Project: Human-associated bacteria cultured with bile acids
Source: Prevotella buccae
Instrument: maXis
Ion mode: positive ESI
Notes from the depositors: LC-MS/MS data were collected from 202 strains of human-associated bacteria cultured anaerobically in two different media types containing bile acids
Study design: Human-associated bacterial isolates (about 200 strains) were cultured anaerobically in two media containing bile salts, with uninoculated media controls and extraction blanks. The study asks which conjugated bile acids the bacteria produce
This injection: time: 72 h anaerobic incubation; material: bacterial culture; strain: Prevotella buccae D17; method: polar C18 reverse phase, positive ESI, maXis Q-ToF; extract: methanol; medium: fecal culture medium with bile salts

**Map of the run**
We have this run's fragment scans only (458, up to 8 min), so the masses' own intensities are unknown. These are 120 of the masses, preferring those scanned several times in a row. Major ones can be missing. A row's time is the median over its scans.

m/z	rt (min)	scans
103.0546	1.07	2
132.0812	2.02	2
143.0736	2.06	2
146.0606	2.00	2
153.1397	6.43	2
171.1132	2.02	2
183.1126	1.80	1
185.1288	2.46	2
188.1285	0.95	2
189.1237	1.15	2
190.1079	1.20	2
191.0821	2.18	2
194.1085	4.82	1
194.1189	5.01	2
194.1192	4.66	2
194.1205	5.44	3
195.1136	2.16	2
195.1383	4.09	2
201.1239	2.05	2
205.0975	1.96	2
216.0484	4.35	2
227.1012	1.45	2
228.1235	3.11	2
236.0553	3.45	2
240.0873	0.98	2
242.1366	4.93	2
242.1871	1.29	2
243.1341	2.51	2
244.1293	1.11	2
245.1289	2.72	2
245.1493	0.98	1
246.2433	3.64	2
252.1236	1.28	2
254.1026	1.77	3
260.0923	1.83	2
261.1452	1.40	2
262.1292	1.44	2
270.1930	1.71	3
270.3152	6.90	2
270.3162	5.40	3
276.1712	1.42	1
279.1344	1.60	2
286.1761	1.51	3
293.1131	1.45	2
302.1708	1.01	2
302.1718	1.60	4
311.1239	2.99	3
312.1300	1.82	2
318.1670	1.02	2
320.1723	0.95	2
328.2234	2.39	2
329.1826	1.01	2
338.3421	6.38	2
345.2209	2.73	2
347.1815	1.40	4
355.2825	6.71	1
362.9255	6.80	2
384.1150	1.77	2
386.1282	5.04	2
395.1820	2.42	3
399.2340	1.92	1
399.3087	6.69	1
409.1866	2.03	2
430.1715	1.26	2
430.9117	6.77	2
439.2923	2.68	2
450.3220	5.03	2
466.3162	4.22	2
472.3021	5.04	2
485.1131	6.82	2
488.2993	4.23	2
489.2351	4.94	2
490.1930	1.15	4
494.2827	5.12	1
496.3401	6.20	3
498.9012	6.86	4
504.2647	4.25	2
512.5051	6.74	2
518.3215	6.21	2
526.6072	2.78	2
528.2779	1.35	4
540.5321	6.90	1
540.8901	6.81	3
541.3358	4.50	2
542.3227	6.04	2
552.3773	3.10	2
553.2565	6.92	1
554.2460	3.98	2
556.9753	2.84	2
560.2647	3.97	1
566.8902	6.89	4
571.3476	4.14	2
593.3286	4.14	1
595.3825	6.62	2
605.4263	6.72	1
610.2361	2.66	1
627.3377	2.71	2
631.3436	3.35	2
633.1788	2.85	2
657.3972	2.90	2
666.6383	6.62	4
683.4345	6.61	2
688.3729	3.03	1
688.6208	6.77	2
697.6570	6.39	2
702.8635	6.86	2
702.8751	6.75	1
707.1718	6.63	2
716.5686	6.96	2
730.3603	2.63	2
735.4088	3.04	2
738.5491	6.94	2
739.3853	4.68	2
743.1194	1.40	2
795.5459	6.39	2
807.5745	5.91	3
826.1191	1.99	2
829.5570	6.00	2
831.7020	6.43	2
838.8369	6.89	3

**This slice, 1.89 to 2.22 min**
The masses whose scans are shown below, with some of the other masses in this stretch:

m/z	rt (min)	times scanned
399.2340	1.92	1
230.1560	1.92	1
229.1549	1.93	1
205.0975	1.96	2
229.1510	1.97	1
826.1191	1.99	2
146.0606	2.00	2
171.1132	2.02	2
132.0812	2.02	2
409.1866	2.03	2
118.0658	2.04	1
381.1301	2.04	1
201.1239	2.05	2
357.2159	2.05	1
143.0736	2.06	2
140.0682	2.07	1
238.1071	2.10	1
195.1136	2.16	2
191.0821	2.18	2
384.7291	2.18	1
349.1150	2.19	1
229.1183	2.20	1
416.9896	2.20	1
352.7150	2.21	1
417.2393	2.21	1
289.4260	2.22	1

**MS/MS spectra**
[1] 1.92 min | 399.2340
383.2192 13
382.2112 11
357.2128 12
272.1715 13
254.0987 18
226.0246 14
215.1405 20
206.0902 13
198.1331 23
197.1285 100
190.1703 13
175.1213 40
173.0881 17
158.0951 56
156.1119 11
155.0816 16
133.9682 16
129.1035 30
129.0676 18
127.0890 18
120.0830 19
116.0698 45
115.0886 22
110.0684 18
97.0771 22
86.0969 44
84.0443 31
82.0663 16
[M+H]+ of C17H30N6O5; a weak lead is Pyroglutamylisoleucylarginine, CCC(C)C(NC(=O)C1CCC(=O)N1)C(=O)NC(CCCN=C(N)N)C(=O)O or something close to it.
Ranked candidates for C17H30N6O5 [M+H]+: Pyroglutamylisoleucylarginine, CCC(C)C(NC(=O)C1CCC(=O)N1)C(=O)NC(CCCN=C(N)N)C(=O)O (15%) | CC(C)CC(NC(=O)C1CCC(=O)N1)C(=O)NC(CCCN=C(N)N)C(=O)O (5%) | other (80%)
Peak assignments: 357.2128 = C16H29N4O5+ loss of CH2N2 | 272.1715 = C11H22N5O3+ | 215.1405 = C13H17N3+• | 197.1285 = C10H17N2O2+ | 155.0816 = C7H11N2O2+ | 116.0698 = C5H10NO2+ | 86.0969 = C5H12N+ | 84.0443 = C4H6NO+

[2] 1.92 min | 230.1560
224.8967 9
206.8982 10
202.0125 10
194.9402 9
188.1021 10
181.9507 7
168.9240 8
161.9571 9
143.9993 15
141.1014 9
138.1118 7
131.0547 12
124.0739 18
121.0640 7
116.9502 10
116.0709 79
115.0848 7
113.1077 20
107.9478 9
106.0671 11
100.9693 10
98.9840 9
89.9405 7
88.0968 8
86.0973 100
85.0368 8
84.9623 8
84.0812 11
Small ions: 86.0973 C5H12N+, 84.0812 C5H10N+.

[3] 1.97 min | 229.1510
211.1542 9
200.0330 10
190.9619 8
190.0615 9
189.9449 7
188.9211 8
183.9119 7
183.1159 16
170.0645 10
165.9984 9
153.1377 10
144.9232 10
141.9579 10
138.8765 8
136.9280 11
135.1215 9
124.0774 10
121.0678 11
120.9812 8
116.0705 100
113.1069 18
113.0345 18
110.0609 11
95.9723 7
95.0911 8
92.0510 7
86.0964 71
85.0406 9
Small ions: 86.0964 C5H12N+.

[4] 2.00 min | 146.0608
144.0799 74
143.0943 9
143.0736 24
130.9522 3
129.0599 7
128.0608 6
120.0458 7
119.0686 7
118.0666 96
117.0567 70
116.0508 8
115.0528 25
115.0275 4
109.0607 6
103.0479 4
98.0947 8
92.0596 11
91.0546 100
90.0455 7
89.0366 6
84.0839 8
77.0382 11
The ion is C9H8NO+. A better scan would help confirm this.

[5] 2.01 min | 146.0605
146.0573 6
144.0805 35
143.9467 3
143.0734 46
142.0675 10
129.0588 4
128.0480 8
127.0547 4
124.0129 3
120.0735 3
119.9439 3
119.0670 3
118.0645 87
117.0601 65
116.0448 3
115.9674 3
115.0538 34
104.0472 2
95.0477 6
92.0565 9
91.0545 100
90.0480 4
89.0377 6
The ion is C9H8NO+. Likely class: Indoles and derivatives. Possibly formed in the source.
Peak assignments: 118.0645 = C8H8N+ loss of CO | 91.0545 = C7H7+ loss of C2HNO | 89.0377 = C7H5+ loss of C2H3NO

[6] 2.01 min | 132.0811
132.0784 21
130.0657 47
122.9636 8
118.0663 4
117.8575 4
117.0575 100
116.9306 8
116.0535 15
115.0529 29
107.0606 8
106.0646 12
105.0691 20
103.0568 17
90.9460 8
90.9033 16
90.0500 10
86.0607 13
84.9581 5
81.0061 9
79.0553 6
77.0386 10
The ion is C9H10N+. A better scan would help confirm this.

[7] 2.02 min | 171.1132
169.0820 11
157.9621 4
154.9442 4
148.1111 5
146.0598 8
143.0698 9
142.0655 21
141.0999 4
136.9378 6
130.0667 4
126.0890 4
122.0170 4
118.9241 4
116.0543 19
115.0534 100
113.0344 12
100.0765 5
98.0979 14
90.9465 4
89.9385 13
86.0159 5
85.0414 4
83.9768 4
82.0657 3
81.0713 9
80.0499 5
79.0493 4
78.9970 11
Best ion formula, uncertain: C8H15N2O2+. Some main peaks are unassigned, so the spectrum may be mixed.

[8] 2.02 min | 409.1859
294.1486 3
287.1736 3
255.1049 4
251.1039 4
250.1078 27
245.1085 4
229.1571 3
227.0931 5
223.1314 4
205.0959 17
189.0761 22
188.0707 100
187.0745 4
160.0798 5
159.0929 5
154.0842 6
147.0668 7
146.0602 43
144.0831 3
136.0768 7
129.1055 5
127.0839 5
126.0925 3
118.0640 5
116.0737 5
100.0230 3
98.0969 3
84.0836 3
C22H25N4O4+; most likely C22H24N4O4 as [M+H]+. No structure assigned.
Peak assignments: 251.1039 = C12H15N2O4+ | 250.1078 = C13H16NO4+ | 227.0931 = C12H11N4O+ | 205.0959 = C11H13N2O2+ | 188.0707 = C11H10NO2+ | 147.0668 = C7H7N4+ | 146.0602 = C9H8NO+

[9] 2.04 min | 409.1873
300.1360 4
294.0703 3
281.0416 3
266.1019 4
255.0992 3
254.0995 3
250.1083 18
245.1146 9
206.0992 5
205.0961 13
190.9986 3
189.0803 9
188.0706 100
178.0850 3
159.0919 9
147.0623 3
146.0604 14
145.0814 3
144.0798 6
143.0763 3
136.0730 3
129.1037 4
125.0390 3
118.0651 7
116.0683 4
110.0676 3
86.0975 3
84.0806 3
The ion is C22H25N4O4+.
Peak assignments: 250.1083 = C13H16NO4+ | 205.0961 = C11H13N2O2+ | 188.0706 = C11H10NO2+ | 159.0919 = C10H11N2+ | 146.0604 = C9H8NO+ | 144.0798 = C10H10N+ | 118.0651 = C8H8N+

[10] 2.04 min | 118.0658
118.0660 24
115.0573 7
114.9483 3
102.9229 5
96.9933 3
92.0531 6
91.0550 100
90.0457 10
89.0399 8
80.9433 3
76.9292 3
The ion is C8H8N+. A better scan would help confirm this.
Peak assignments: 118.0660 = C8H8N+ precursor | 91.0550 = C7H7+ loss of HCN | 90.0457 = C7H6+•

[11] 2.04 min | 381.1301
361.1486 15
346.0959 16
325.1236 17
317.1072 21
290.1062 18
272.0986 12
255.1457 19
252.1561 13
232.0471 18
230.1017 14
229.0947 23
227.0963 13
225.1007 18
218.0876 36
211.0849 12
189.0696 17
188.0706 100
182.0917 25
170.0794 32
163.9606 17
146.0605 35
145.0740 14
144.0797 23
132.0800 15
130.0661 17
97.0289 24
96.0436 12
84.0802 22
Small ions: 132.0800 C9H10N+, 97.0289 C5H5O2+, 84.0802 C5H10N+.

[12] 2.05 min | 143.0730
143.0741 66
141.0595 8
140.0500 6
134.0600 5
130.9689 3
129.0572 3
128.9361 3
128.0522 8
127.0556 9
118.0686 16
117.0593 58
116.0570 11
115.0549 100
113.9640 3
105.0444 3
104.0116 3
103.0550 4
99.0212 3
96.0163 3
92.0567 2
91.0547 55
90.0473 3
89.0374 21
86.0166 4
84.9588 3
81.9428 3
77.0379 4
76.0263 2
Small ions: 115.0549 C9H7+, 91.0547 C7H7+.

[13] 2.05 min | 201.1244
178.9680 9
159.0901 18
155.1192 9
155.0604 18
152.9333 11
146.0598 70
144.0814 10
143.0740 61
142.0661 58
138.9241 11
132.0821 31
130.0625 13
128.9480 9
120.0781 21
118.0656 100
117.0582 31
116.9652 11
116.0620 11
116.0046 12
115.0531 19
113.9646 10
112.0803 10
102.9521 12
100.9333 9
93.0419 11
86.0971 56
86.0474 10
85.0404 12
Best ion formula, uncertain: C9H17N2O3+. A better scan would help confirm this.

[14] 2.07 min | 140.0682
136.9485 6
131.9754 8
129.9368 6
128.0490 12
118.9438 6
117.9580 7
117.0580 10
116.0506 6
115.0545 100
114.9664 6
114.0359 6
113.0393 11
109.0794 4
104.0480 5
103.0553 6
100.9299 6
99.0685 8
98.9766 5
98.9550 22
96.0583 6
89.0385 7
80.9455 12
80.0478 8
Not annotated.

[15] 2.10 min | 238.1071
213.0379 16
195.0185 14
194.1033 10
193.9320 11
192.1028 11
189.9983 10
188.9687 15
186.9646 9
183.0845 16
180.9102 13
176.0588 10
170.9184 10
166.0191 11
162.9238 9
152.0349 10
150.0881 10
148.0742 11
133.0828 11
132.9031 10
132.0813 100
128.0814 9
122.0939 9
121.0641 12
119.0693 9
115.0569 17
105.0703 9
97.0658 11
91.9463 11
Best ion formula, uncertain: C12H16NO4+.

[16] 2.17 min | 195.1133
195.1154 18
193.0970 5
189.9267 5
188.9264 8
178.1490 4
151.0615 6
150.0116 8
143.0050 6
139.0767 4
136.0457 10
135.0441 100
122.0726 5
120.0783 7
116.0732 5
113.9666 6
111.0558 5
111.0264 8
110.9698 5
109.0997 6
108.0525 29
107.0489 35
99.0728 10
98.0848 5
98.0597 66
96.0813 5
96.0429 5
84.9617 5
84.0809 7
The ion is C10H15N2O2+. A better scan would help confirm this.
Peak assignments: 135.0441 = C8H7O2+ loss of C2H8N2 | 111.0558 = C5H7N2O+ loss of C5H8O | 107.0489 = C7H7O+ loss of C3H8N2O | 98.0597 = C5H8NO+ loss of C5H7NO | 96.0813 = C6H10N+ loss of C4H5NO2 | 84.0809 = C5H10N+

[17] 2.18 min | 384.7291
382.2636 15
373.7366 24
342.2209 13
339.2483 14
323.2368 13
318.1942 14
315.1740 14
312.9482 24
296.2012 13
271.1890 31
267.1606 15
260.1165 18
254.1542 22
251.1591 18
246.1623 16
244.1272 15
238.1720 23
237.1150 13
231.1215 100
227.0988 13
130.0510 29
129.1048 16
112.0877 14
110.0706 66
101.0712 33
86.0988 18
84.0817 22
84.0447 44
Small ions: 110.0706 C5H8N3+, 101.0712 C4H9N2O+, 84.0817 C5H10N+, 84.0447 C4H6NO+.

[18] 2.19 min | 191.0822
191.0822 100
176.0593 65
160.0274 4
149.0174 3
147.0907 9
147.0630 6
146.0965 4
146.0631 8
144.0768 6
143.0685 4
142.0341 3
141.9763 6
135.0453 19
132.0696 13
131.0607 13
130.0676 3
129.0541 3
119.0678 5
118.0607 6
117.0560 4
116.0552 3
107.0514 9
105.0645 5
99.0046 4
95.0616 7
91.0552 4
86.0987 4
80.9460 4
The ion is C10H11N2O2+. A better scan would help confirm this.

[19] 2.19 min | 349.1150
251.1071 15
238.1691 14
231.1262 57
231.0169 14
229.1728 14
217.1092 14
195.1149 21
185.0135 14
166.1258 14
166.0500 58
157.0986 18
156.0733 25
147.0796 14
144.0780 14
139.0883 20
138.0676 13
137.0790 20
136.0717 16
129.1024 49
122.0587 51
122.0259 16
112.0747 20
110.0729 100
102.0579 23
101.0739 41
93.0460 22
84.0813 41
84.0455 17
Small ions: 129.1024 C6H13N2O+, 84.0813 C5H10N+.

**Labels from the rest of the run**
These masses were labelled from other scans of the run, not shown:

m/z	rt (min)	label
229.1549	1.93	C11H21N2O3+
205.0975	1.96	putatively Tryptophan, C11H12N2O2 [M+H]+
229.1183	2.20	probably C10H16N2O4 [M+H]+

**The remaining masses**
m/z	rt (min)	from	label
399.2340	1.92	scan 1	tentatively Pyroglutamylisoleucylarginine or an isomer, C17H30N6O5 [M+H]+
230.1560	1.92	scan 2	unknown
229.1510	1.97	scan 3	unknown
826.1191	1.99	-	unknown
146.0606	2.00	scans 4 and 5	probably C9H8NO+
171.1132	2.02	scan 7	tentatively C8H15N2O2+ (the spectrum may be mixed)
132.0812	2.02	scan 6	probably C9H10N+
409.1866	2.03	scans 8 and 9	probably C22H24N4O4 [M+H]+
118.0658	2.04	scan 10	probably C8H8N+
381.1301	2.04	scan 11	unknown
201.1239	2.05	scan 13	tentatively C9H17N2O3+
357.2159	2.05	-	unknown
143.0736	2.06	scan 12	unknown
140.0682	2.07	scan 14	unknown
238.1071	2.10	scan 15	tentatively C12H16NO4+
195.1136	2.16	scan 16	probably C10H15N2O2+
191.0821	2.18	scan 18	probably C10H11N2O2+
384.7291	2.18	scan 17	unknown
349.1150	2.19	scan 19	unknown
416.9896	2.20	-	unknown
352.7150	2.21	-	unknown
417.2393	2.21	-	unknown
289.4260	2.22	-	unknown